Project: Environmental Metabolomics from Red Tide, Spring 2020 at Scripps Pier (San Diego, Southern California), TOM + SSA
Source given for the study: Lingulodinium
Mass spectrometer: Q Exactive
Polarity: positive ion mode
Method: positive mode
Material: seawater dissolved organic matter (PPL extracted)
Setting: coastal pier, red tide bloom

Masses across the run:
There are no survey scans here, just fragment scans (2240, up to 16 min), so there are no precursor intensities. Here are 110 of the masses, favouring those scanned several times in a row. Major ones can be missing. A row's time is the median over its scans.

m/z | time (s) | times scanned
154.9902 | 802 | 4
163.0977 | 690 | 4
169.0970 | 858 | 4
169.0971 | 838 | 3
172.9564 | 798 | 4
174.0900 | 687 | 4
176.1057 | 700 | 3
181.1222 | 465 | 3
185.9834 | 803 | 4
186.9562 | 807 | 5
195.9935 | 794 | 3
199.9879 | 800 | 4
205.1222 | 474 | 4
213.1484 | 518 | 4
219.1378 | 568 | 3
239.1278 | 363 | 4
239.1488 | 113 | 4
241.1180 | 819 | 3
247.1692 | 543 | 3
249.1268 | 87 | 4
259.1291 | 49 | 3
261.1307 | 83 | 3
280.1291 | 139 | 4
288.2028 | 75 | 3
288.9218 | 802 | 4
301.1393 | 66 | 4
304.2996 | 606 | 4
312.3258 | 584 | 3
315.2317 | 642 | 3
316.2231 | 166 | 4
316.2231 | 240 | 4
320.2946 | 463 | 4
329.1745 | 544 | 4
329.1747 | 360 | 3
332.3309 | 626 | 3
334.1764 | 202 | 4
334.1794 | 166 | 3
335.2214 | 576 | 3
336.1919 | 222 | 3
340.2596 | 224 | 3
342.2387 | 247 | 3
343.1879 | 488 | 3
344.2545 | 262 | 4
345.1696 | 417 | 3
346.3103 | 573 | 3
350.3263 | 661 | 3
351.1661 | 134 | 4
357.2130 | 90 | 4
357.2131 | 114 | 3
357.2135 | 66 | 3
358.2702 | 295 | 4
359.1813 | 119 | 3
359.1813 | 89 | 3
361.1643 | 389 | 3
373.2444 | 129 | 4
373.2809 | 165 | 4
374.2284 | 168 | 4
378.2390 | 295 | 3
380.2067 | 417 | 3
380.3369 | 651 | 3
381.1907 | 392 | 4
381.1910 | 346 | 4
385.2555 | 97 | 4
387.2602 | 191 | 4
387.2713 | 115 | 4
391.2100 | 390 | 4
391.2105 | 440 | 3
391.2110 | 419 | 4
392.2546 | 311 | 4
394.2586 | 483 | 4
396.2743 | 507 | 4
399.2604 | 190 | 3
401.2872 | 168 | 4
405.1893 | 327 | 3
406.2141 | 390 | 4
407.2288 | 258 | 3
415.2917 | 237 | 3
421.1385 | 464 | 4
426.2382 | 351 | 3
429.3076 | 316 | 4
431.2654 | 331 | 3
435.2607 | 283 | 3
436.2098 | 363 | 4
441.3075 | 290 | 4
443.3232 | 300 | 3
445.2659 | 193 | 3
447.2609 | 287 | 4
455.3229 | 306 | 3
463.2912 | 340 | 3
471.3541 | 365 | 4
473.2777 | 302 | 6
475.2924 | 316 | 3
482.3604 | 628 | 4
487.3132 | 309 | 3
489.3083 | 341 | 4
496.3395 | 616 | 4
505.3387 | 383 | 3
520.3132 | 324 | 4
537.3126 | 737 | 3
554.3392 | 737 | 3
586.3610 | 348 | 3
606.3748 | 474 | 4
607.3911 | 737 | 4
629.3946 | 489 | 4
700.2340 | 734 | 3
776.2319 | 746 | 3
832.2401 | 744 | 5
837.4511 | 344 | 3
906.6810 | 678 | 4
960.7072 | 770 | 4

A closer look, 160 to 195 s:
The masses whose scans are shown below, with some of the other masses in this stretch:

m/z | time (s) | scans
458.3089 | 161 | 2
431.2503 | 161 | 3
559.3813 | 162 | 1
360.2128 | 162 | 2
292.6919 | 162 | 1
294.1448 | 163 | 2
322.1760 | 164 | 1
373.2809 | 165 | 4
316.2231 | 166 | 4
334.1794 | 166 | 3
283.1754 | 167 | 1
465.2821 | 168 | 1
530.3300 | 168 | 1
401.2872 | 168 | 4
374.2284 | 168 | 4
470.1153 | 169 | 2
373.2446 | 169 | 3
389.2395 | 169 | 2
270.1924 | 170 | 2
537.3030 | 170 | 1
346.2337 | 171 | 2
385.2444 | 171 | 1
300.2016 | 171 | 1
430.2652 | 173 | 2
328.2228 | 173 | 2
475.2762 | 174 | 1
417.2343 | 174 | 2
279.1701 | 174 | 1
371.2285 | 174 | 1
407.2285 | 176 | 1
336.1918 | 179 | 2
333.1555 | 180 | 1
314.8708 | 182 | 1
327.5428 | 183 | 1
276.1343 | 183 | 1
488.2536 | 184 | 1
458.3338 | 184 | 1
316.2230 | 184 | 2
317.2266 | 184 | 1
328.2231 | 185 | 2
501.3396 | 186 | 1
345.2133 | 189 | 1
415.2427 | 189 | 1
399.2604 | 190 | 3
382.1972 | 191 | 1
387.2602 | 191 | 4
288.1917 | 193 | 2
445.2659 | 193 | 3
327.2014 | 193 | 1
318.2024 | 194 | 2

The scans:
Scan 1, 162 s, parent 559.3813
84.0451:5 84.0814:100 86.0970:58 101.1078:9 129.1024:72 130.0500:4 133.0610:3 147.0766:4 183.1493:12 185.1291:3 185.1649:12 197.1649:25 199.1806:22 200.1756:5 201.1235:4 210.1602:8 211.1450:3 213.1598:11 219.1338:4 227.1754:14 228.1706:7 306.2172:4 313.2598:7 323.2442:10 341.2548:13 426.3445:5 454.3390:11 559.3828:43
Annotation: Likely formula C26H50N6O7 ([M+H]+, ion C26H51N6O7+).
Annotated peaks:
  m/z 559.3828 C26H51N6O7+ precursor
  m/z 454.3390 C23H44N5O4+
  m/z 426.3445 C22H44N5O3+
  m/z 341.2548 C17H33N4O3+
  m/z 313.2598 C16H33N4O2+
  m/z 228.1706 C11H22N3O2+
  m/z 227.1754 C12H23N2O2+
  m/z 219.1338 C9H19N2O4+
  m/z 213.1598 C11H21N2O2+
  m/z 210.1602 C11H20N3O+
  m/z 200.1756 C10H22N3O+
  m/z 199.1806 C11H23N2O+
  m/z 197.1649 C11H21N2O+
  m/z 185.1649 C10H21N2O+
  m/z 183.1493 C10H19N2O+
  m/z 147.0766 C5H11N2O3+
  m/z 101.1078 C5H13N2+
  m/z 86.0970 C5H12N+
  m/z 84.0814 C5H10N+
  m/z 84.0451 C4H6NO+

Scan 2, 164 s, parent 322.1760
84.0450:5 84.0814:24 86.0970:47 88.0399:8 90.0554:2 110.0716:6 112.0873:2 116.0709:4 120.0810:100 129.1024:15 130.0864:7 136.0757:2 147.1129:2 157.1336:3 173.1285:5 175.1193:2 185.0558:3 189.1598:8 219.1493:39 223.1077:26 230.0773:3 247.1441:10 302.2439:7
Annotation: Likely formula C16H23N3O4 ([M+H]+, ion C16H24N3O4+).
Annotated peaks:
  m/z 247.1441 C14H19N2O2+ (C2H5NO2 lost)
  m/z 223.1077 C11H15N2O3+ (C5H9NO lost)
  m/z 219.1493 C13H19N2O+
  m/z 173.1285 C8H17N2O2+
  m/z 130.0864 C6H12NO2+
  m/z 110.0716 C5H8N3+
  m/z 88.0399 C3H6NO2+
  m/z 86.0970 C5H12N+
  m/z 84.0814 C5H10N+
  m/z 84.0450 C4H6NO+
Structure candidates for C16H23N3O4 [M+H]+, most likely first:
  Phe-Val-Gly, CC(C)C(NC(=O)C(N)Cc1ccccc1)C(=O)NCC(=O)O: 0.17
  Val-Phe-Gly, CC(C)C(N)C(=O)NC(Cc1ccccc1)C(=O)NCC(=O)O: 0.08
  Phe-Gly-Val, CC(C)C(NC(=O)CNC(=O)C(N)Cc1ccccc1)C(=O)O: 0.04
  not listed: 0.71

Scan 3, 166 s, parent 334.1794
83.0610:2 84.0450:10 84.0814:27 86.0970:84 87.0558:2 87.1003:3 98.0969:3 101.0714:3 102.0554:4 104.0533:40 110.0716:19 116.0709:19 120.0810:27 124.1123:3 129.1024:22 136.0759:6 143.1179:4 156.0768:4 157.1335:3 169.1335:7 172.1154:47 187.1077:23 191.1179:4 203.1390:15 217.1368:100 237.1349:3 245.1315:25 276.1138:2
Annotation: Tentatively Met-Leu-Ala, CSCCC(N)C(=O)NC(CC(C)C)C(=O)NC(C)C(=O)O or a related isomer (C14H27N3O4S, [M+H]+).
Annotated peaks:
  m/z 245.1315 C11H21N2O2S+ (C3H7NO2 lost)
  m/z 217.1368 C10H21N2OS+
  m/z 203.1390 C9H19N2O3+
  m/z 187.1077 C8H15N2O3+
  m/z 172.1154 C9H18NS+
  m/z 169.1335 C9H17N2O+
  m/z 156.0768 C6H10N3O2+
  m/z 136.0759 C8H10NO+
  m/z 116.0709 C5H10NO2+
  m/z 110.0716 C5H8N3+
  m/z 104.0533 C4H10NS+
  m/z 86.0970 C5H12N+
  m/z 84.0814 C5H10N+
  m/z 84.0450 C4H6NO+
Structure candidates for C14H27N3O4S [M+H]+, most likely first:
  Met-Leu-Ala, CSCCC(N)C(=O)NC(CC(C)C)C(=O)NC(C)C(=O)O: 0.07
  Met-Ile-Ala, CCC(C)C(NC(=O)C(N)CCSC)C(=O)NC(C)C(=O)O: 0.07
  not listed: 0.86

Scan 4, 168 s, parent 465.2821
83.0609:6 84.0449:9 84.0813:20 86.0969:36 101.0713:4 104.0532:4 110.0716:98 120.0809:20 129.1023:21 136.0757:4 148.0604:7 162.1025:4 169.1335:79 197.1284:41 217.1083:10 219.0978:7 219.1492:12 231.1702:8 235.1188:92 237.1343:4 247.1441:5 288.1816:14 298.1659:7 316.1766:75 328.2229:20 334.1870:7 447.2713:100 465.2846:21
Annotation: Likely formula C22H36N6O5 ([M+H]+, ion C22H37N6O5+).
Annotated peaks:
  m/z 465.2846 C22H37N6O5+ precursor
  m/z 447.2713 C22H35N6O4+ (H2O lost)
  m/z 334.1870 C16H24N5O3+
  m/z 328.2229 C16H30N3O4+
  m/z 316.1766 C16H22N5O2+
  m/z 298.1659 C15H24NO5+
  m/z 247.1441 C14H19N2O2+
  m/z 235.1188 C11H15N4O2+
  m/z 231.1702 C11H23N2O3+
  m/z 219.1492 C13H19N2O+
  m/z 219.0978 C8H15N2O5+
  m/z 197.1284 C10H17N2O2+
  m/z 169.1335 C9H17N2O+
  m/z 148.0604 C5H10NO4+
  m/z 136.0757 C8H10NO+
  m/z 110.0716 C5H8N3+
  m/z 101.0713 C4H9N2O+
  m/z 86.0969 C5H12N+
  m/z 84.0813 C5H10N+
  m/z 84.0449 C4H6NO+
  m/z 83.0609 C4H7N2+

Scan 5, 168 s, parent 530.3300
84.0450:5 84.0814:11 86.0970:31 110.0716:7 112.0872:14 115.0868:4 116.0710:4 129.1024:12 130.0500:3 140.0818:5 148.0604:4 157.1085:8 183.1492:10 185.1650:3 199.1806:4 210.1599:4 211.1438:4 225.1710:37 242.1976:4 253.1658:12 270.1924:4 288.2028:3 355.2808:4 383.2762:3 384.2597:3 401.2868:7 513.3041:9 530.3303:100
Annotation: Level 4: C23H43N7O7 | [M+H]+.
Annotated peaks:
  m/z 530.3303 C23H44N7O7+ precursor
  m/z 513.3041 C23H41N6O7+ (NH3 lost)
  m/z 401.2868 C18H37N6O4+
  m/z 288.2028 C12H26N5O3+
  m/z 270.1924 C12H24N5O2+
  m/z 242.1976 C11H24N5O+
  m/z 225.1710 C11H21N4O+
  m/z 211.1438 C11H19N2O2+
  m/z 210.1599 C11H20N3O+
  m/z 199.1806 C11H23N2O+
  m/z 185.1650 C10H21N2O+
  m/z 183.1492 C10H19N2O+
  m/z 157.1085 C6H13N4O+
  m/z 148.0604 C5H10NO4+
  m/z 140.0818 C6H10N3O+
  m/z 130.0500 C5H8NO3+
  m/z 116.0710 C5H10NO2+
  m/z 115.0868 C5H11N2O+
  m/z 112.0872 C5H10N3+
  m/z 110.0716 C5H8N3+
  m/z 86.0970 C5H12N+
  m/z 84.0814 C5H10N+
  m/z 84.0450 C4H6NO+

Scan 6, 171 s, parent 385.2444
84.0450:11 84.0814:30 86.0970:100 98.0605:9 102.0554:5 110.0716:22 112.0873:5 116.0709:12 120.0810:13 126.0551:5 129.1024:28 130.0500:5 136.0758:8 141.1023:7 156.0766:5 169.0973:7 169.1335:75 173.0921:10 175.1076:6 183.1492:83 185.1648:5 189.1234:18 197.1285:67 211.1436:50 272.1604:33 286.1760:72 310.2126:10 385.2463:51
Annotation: Likely formula C18H32N4O5 ([M+H]+, ion C18H33N4O5+).
Annotated peaks:
  m/z 385.2463 C18H33N4O5+ precursor
  m/z 310.2126 C16H28N3O3+ (C2H5NO2 lost)
  m/z 286.1760 C13H24N3O4+ (C5H9NO lost)
  m/z 272.1604 C12H22N3O4+
  m/z 211.1436 C11H19N2O2+
  m/z 197.1285 C10H17N2O2+
  m/z 189.1234 C8H17N2O3+
  m/z 185.1648 C10H21N2O+
  m/z 183.1492 C10H19N2O+
  m/z 175.1076 C7H15N2O3+
  m/z 173.0921 C7H13N2O3+
  m/z 169.1335 C9H17N2O+
  m/z 169.0973 C8H13N2O2+
  m/z 156.0766 C6H10N3O2+
  m/z 141.1023 C7H13N2O+
  m/z 136.0758 C8H10NO+
  m/z 130.0500 C5H8NO3+
  m/z 126.0551 C6H8NO2+
  m/z 116.0709 C5H10NO2+
  m/z 112.0873 C5H10N3+
  m/z 110.0716 C5H8N3+
  m/z 102.0554 C4H8NO2+
  m/z 98.0605 C5H8NO+
  m/z 86.0970 C5H12N+
  m/z 84.0814 C5H10N+
  m/z 84.0450 C4H6NO+

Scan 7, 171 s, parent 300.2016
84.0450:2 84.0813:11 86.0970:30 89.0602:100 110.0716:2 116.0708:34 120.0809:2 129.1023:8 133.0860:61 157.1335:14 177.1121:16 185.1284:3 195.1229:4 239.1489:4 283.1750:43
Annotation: The ion is C12H30NO7+. Class: Organooxygen compounds.
Annotated peaks:
  m/z 283.1750 C12H27O7+ (NH3 lost)
  m/z 133.0860 C6H13O3+
  m/z 89.0602 C4H9O2+

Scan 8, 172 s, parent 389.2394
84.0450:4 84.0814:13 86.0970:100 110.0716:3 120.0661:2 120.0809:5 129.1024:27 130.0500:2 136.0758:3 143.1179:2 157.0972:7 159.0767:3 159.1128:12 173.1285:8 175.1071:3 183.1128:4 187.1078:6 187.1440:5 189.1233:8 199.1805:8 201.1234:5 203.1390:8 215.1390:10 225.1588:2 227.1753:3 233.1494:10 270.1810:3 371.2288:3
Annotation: Likely formula C17H32N4O6 ([M+H]+, ion C17H33N4O6+).
Annotated peaks:
  m/z 233.1494 C10H21N2O4+
  m/z 215.1390 C10H19N2O3+
  m/z 203.1390 C9H19N2O3+
  m/z 201.1234 C9H17N2O3+
  m/z 199.1805 C11H23N2O+
  m/z 189.1233 C8H17N2O3+
  m/z 187.1440 C9H19N2O2+
  m/z 187.1078 C8H15N2O3+
  m/z 173.1285 C8H17N2O2+
  m/z 159.1128 C7H15N2O2+
  m/z 157.0972 C7H13N2O2+
  m/z 86.0970 C5H12N+
  m/z 84.0814 C5H10N+
  m/z 84.0450 C4H6NO+

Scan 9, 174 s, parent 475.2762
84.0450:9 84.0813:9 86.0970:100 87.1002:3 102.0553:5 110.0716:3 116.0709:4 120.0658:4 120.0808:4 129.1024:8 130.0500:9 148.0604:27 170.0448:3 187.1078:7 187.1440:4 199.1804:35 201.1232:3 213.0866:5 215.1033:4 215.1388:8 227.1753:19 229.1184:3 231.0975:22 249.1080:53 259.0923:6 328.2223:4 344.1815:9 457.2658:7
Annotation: Likely formula C21H38N4O8 ([M+H]+, ion C21H39N4O8+).
Annotated peaks:
  m/z 457.2658 C21H37N4O7+ (H2O lost)
  m/z 344.1815 C15H26N3O6+
  m/z 259.0923 C10H15N2O6+
  m/z 249.1080 C9H17N2O6+
  m/z 231.0975 C9H15N2O5+
  m/z 227.1753 C12H23N2O2+
  m/z 215.1388 C10H19N2O3+
  m/z 213.0866 C9H13N2O4+
  m/z 199.1804 C11H23N2O+
  m/z 187.1440 C9H19N2O2+
  m/z 187.1078 C8H15N2O3+
  m/z 148.0604 C5H10NO4+
  m/z 130.0500 C5H8NO3+
  m/z 116.0709 C5H10NO2+
  m/z 102.0553 C4H8NO2+
  m/z 86.0970 C5H12N+
  m/z 84.0813 C5H10N+
  m/z 84.0450 C4H6NO+
Structure candidates for C21H38N4O8 [M+H]+, most likely first:
  CCC(C)C(N)C(=O)NC(CC(C)C)C(=O)NC(C(=O)NC(CCC(=O)O)C(=O)O)C(C)O: 0.14
  CCC(C)C(N)C(=O)NC(C(=O)NC(C(=O)NC(CCC(=O)O)C(=O)O)C(C)O)C(C)CC (in silico): 0.08
  CCC(C)C(NC(=O)C(N)CC(C)C)C(=O)NC(C(=O)NC(CCC(=O)O)C(=O)O)C(C)O (in silico): 0.03
  not listed: 0.75

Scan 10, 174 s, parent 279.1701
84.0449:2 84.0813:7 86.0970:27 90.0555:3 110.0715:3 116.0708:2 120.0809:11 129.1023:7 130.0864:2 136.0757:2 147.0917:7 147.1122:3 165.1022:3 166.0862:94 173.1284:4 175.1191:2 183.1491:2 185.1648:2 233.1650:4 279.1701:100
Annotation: The ion is C15H23N2O3+. Class: Carboxylic acids and derivatives.
Annotated peaks:
  m/z 279.1701 C15H23N2O3+ precursor
  m/z 233.1650 C14H21N2O+ (CH2O2 lost)
  m/z 166.0862 C9H12NO2+
  m/z 147.0917 C9H11N2+
  m/z 86.0970 C5H12N+
  m/z 84.0813 C5H10N+

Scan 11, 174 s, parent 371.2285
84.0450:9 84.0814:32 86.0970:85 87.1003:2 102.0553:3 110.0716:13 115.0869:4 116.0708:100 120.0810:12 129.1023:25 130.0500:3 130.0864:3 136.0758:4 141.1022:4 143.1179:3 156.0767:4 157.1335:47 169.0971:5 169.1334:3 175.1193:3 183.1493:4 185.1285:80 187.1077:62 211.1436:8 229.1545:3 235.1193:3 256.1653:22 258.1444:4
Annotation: Likely formula C17H30N4O5 ([M+H]+, ion C17H31N4O5+).
Annotated peaks:
  m/z 256.1653 C12H22N3O3+
  m/z 211.1436 C11H19N2O2+
  m/z 187.1077 C8H15N2O3+
  m/z 185.1285 C9H17N2O2+
  m/z 169.0971 C8H13N2O2+
  m/z 157.1335 C8H17N2O+
  m/z 141.1022 C7H13N2O+
  m/z 136.0758 C8H10NO+
  m/z 116.0708 C5H10NO2+
  m/z 110.0716 C5H8N3+
  m/z 86.0970 C5H12N+
  m/z 84.0814 C5H10N+
  m/z 84.0450 C4H6NO+
Structure candidates for C17H30N4O5 [M+H]+, most likely first:
  Ala-Leu-Ala-Pro, CC(C)CC(NC(=O)C(C)N)C(=O)NC(C)C(=O)N1CCCC1C(=O)O: 0.15
  not listed: 0.85

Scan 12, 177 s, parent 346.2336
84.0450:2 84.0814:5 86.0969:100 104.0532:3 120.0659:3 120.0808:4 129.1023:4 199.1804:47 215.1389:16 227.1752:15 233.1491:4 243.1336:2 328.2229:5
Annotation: Tentatively Leu-Leu-Thr, CC(C)CC(N)C(=O)NC(CC(C)C)C(=O)NC(C(=O)O)C(C)O or a related isomer (C16H31N3O5, [M+H]+).
Annotated peaks:
  m/z 328.2229 C16H30N3O4+ (H2O lost)
  m/z 233.1491 C10H21N2O4+
  m/z 227.1752 C12H23N2O2+
  m/z 215.1389 C10H19N2O3+
  m/z 199.1804 C11H23N2O+
  m/z 86.0969 C5H12N+
  m/z 84.0814 C5H10N+

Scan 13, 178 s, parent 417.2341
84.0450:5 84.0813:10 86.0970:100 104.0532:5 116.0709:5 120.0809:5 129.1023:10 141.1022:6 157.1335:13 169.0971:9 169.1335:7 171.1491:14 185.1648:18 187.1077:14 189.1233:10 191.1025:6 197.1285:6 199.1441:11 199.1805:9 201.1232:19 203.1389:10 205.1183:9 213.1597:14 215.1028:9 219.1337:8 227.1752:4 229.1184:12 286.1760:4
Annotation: Likely formula C18H32N4O7 ([M+H]+, ion C18H33N4O7+).
Annotated peaks:
  m/z 286.1760 C13H24N3O4+
  m/z 229.1184 C10H17N2O4+
  m/z 227.1752 C12H23N2O2+
  m/z 219.1337 C9H19N2O4+
  m/z 215.1028 C9H15N2O4+
  m/z 213.1597 C11H21N2O2+
  m/z 205.1183 C8H17N2O4+
  m/z 203.1389 C9H19N2O3+
  m/z 201.1232 C9H17N2O3+
  m/z 199.1805 C11H23N2O+
  m/z 199.1441 C10H19N2O2+
  m/z 197.1285 C10H17N2O2+
  m/z 191.1025 C7H15N2O4+
  m/z 189.1233 C8H17N2O3+
  m/z 187.1077 C8H15N2O3+
  m/z 185.1648 C10H21N2O+
  m/z 171.1491 C9H19N2O+
  m/z 169.1335 C9H17N2O+
  m/z 169.0971 C8H13N2O2+
  m/z 157.1335 C8H17N2O+
  m/z 141.1022 C7H13N2O+
  m/z 116.0709 C5H10NO2+
  m/z 86.0970 C5H12N+
  m/z 84.0813 C5H10N+
  m/z 84.0450 C4H6NO+

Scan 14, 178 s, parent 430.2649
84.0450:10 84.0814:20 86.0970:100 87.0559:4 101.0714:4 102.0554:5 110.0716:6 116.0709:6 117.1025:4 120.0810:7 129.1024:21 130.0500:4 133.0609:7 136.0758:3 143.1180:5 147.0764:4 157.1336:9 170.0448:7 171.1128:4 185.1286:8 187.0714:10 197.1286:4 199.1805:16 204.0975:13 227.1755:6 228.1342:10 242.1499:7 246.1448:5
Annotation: Likely formula C19H35N5O6 ([M+H]+, ion C19H36N5O6+).
Annotated peaks:
  m/z 246.1448 C10H20N3O4+
  m/z 242.1499 C11H20N3O3+
  m/z 228.1342 C10H18N3O3+
  m/z 227.1755 C12H23N2O2+
  m/z 204.0975 C7H14N3O4+
  m/z 199.1805 C11H23N2O+
  m/z 187.0714 C7H11N2O4+
  m/z 185.1286 C9H17N2O2+
  m/z 171.1128 C8H15N2O2+
  m/z 170.0448 C7H8NO4+
  m/z 157.1336 C8H17N2O+
  m/z 147.0764 C5H11N2O3+
  m/z 143.1180 C7H15N2O+
  m/z 133.0609 C4H9N2O3+
  m/z 130.0500 C5H8NO3+
  m/z 116.0709 C5H10NO2+
  m/z 110.0716 C5H8N3+
  m/z 102.0554 C4H8NO2+
  m/z 101.0714 C4H9N2O+
  m/z 87.0559 C3H7N2O+
  m/z 86.0970 C5H12N+
  m/z 84.0814 C5H10N+
  m/z 84.0450 C4H6NO+

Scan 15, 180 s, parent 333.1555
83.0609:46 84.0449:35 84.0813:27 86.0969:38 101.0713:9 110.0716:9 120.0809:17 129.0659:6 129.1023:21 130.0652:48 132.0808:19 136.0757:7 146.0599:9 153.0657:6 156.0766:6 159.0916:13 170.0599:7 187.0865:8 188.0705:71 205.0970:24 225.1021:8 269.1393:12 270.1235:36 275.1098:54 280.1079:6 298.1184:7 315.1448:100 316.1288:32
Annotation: Tentatively Glutaminyl-tryptophan, NC(=O)CCC(N)C(=O)NC(Cc1c[nH]c2ccccc12)C(=O)O or a related isomer (C16H20N4O4, [M+H]+).
Annotated peaks:
  m/z 316.1288 C16H18N3O4+ (NH3 lost)
  m/z 315.1448 C16H19N4O3+ (H2O lost)
  m/z 298.1184 C16H16N3O3+ (H2O + NH3 lost)
  m/z 280.1079 C16H14N3O2+ (2 H2O + NH3 lost)
  m/z 270.1235 C15H16N3O2+ (CH5NO2 lost)
  m/z 269.1393 C15H17N4O+ (CH2O2 + H2O lost)
  m/z 225.1021 C14H13N2O+
  m/z 205.0970 C11H13N2O2+
  m/z 188.0705 C11H10NO2+
  m/z 187.0865 C11H11N2O+
  m/z 170.0599 C11H8NO+
  m/z 159.0916 C10H11N2+
  m/z 156.0766 C6H10N3O2+
  m/z 153.0657 C7H9N2O2+
  m/z 146.0599 C9H8NO+
  m/z 136.0757 C8H10NO+
  m/z 132.0808 C9H10N+
  m/z 130.0652 C9H8N+
  m/z 129.0659 C5H9N2O2+
  m/z 110.0716 C5H8N3+
  m/z 101.0713 C4H9N2O+
  m/z 86.0969 C5H12N+
  m/z 84.0813 C5H10N+
  m/z 84.0449 C4H6NO+
  m/z 83.0609 C4H7N2+

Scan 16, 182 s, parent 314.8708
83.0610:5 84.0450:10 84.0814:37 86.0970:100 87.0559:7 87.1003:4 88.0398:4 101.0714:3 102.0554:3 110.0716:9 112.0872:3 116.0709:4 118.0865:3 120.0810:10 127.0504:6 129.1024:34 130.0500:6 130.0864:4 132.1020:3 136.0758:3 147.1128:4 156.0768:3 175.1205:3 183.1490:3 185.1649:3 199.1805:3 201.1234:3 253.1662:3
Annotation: Small ions: 110.0716 C5H8N3+, 87.0559 C3H7N2O+, 86.0970 C5H12N+, 84.0814 C5H10N+, 84.0450 C4H6NO+, 83.0610 C4H7N2+. No formula scored well. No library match.

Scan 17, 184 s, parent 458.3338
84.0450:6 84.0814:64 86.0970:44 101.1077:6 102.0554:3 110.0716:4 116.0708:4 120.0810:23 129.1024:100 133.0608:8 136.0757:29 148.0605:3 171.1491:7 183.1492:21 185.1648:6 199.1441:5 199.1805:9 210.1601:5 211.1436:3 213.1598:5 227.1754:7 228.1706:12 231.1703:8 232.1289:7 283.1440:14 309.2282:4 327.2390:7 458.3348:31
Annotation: Likely formula C22H43N5O5 ([M+H]+, ion C22H44N5O5+).
Annotated peaks:
  m/z 458.3348 C22H44N5O5+ precursor
  m/z 327.2390 C16H31N4O3+
  m/z 309.2282 C16H29N4O2+
  m/z 232.1289 C9H18N3O4+
  m/z 231.1703 C11H23N2O3+
  m/z 228.1706 C11H22N3O2+
  m/z 227.1754 C12H23N2O2+
  m/z 213.1598 C11H21N2O2+
  m/z 210.1601 C11H20N3O+
  m/z 199.1805 C11H23N2O+
  m/z 199.1441 C10H19N2O2+
  m/z 185.1648 C10H21N2O+
  m/z 183.1492 C10H19N2O+
  m/z 171.1491 C9H19N2O+
  m/z 136.0757 C8H10NO+
  m/z 133.0608 C4H9N2O3+
  m/z 110.0716 C5H8N3+
  m/z 101.1077 C5H13N2+
  m/z 86.0970 C5H12N+
  m/z 84.0814 C5H10N+
  m/z 84.0450 C4H6NO+

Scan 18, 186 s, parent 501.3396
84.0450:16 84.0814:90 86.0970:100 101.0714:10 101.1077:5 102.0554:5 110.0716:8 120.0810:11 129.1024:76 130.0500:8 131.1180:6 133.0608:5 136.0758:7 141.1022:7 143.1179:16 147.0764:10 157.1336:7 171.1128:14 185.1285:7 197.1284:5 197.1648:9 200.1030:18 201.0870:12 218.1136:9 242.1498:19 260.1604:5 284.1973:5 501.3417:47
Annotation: Likely formula C23H44N6O6 ([M+H]+, ion C23H45N6O6+).
Annotated peaks:
  m/z 501.3417 C23H45N6O6+ precursor
  m/z 284.1973 C14H26N3O3+
  m/z 260.1604 C11H22N3O4+
  m/z 242.1498 C11H20N3O3+
  m/z 218.1136 C8H16N3O4+
  m/z 201.0870 C8H13N2O4+
  m/z 200.1030 C8H14N3O3+
  m/z 197.1648 C11H21N2O+
  m/z 197.1284 C10H17N2O2+
  m/z 185.1285 C9H17N2O2+
  m/z 171.1128 C8H15N2O2+
  m/z 157.1336 C8H17N2O+
  m/z 147.0764 C5H11N2O3+
  m/z 143.1179 C7H15N2O+
  m/z 141.1022 C7H13N2O+
  m/z 136.0758 C8H10NO+
  m/z 133.0608 C4H9N2O3+
  m/z 131.1180 C6H15N2O+
  m/z 130.0500 C5H8NO3+
  m/z 110.0716 C5H8N3+
  m/z 102.0554 C4H8NO2+
  m/z 101.1077 C5H13N2+
  m/z 101.0714 C4H9N2O+
  m/z 86.0970 C5H12N+
  m/z 84.0814 C5H10N+
  m/z 84.0450 C4H6NO+

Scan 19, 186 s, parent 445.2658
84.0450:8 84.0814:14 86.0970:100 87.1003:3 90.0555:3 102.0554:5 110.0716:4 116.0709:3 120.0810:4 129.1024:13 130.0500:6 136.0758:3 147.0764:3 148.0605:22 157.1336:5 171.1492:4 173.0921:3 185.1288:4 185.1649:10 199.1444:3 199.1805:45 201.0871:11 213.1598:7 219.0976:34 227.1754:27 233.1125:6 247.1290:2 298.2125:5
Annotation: Likely formula C20H36N4O7 ([M+H]+, ion C20H37N4O7+).
Annotated peaks:
  m/z 298.2125 C15H28N3O3+
  m/z 227.1754 C12H23N2O2+
  m/z 219.0976 C8H15N2O5+
  m/z 213.1598 C11H21N2O2+
  m/z 201.0871 C8H13N2O4+
  m/z 199.1805 C11H23N2O+
  m/z 185.1649 C10H21N2O+
  m/z 185.1288 C9H17N2O2+
  m/z 171.1492 C9H19N2O+
  m/z 157.1336 C8H17N2O+
  m/z 148.0605 C5H10NO4+
  m/z 130.0500 C5H8NO3+
  m/z 102.0554 C4H8NO2+
  m/z 86.0970 C5H12N+
  m/z 84.0814 C5H10N+
  m/z 84.0450 C4H6NO+

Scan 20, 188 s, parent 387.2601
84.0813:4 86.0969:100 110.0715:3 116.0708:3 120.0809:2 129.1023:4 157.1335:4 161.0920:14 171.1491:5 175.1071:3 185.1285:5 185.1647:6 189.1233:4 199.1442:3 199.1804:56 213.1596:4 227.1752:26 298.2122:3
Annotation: Likely formula C18H34N4O5 ([M+H]+, ion C18H35N4O5+).
Annotated peaks:
  m/z 227.1752 C12H23N2O2+
  m/z 213.1596 C11H21N2O2+
  m/z 199.1804 C11H23N2O+
  m/z 185.1647 C10H21N2O+
  m/z 185.1285 C9H17N2O2+
  m/z 171.1491 C9H19N2O+
  m/z 161.0920 C6H13N2O3+
  m/z 86.0969 C5H12N+
  m/z 84.0813 C5H10N+

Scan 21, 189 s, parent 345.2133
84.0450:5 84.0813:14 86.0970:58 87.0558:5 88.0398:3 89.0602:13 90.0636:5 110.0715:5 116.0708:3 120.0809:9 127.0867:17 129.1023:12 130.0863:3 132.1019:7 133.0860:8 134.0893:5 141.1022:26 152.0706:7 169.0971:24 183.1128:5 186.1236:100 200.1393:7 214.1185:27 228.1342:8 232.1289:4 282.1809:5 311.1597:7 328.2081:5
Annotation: Likely formula C15H28N4O5 ([M+H]+, ion C15H29N4O5+).
Annotated peaks:
  m/z 282.1809 C14H24N3O3+ (CH5NO2 lost)
  m/z 228.1342 C10H18N3O3+
  m/z 214.1185 C9H16N3O3+
  m/z 200.1393 C9H18N3O2+
  m/z 186.1236 C8H16N3O2+
  m/z 183.1128 C9H15N2O2+
  m/z 169.0971 C8H13N2O2+
  m/z 152.0706 C8H10NO2+
  m/z 141.1022 C7H13N2O+
  m/z 133.0860 C6H13O3+
  m/z 132.1019 C6H14NO2+
  m/z 127.0867 C6H11N2O+
  m/z 110.0715 C5H8N3+
  m/z 89.0602 C4H9O2+
  m/z 87.0558 C3H7N2O+
  m/z 86.0970 C5H12N+
  m/z 84.0813 C5H10N+
  m/z 84.0450 C4H6NO+

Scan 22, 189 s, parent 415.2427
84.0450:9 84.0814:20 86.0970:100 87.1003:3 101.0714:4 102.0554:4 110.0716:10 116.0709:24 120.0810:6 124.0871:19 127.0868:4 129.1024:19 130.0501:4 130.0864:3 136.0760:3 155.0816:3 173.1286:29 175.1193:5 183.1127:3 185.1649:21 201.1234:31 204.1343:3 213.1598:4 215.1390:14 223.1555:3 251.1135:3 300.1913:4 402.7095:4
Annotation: Small ions: 173.1286 C8H17N2O2+, 124.0871 C6H10N3+, 116.0709 C5H10NO2+, 110.0716 C5H8N3+, 86.0970 C5H12N+, 84.0814 C5H10N+, 84.0450 C4H6NO+. Tentative formulas, best first: C20H35N2O7+ 0.10. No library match.

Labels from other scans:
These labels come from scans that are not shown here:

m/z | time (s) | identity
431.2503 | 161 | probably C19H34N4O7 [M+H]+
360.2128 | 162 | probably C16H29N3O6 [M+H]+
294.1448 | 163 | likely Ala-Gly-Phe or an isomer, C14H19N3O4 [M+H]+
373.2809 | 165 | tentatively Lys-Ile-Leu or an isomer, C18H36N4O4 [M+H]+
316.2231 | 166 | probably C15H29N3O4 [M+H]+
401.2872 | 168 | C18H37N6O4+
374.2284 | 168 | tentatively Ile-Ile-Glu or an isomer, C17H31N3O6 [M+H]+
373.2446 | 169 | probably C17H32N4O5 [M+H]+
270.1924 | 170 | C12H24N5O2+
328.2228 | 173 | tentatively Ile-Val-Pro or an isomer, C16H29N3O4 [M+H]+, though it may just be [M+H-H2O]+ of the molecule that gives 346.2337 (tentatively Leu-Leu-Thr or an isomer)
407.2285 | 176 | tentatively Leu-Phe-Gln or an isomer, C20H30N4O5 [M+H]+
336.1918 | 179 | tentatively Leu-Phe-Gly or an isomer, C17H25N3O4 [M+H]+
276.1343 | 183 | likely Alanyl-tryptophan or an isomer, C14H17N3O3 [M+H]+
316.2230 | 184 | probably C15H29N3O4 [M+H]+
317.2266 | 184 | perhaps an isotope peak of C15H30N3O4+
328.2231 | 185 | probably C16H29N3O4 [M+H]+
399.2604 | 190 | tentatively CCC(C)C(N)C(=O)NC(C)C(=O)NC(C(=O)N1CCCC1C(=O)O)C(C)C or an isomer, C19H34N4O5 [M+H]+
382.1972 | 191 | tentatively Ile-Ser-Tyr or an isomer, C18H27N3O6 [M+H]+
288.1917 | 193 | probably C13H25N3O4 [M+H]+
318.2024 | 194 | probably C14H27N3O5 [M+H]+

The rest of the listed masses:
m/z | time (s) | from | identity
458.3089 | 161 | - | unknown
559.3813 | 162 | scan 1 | probably C26H50N6O7 [M+H]+
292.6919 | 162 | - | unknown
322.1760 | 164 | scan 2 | probably C16H23N3O4 [M+H]+
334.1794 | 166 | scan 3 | tentatively Met-Leu-Ala or an isomer, C14H27N3O4S [M+H]+
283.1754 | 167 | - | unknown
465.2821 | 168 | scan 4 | probably C22H36N6O5 [M+H]+
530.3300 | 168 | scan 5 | probably C23H43N7O7 [M+H]+
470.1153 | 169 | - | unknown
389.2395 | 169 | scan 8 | probably C17H32N4O6 [M+H]+
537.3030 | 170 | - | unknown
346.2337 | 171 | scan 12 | tentatively Leu-Leu-Thr or an isomer, C16H31N3O5 [M+H]+
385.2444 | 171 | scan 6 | probably C18H32N4O5 [M+H]+
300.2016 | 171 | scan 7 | C12H30NO7+
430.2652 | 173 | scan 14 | probably C19H35N5O6 [M+H]+
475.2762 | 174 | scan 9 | probably C21H38N4O8 [M+H]+
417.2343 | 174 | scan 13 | probably C18H32N4O7 [M+H]+
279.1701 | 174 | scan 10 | C15H23N2O3+
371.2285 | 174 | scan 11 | probably C17H30N4O5 [M+H]+
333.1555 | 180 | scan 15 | tentatively Glutaminyl-tryptophan or an isomer, C16H20N4O4 [M+H]+
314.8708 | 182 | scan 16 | unknown
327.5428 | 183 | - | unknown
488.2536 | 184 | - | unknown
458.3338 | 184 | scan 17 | probably C22H43N5O5 [M+H]+
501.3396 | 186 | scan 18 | probably C23H44N6O6 [M+H]+
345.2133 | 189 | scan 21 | probably C15H28N4O5 [M+H]+
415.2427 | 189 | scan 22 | unknown
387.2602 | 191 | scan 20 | probably C18H34N4O5 [M+H]+
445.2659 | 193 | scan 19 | probably C20H36N4O7 [M+H]+
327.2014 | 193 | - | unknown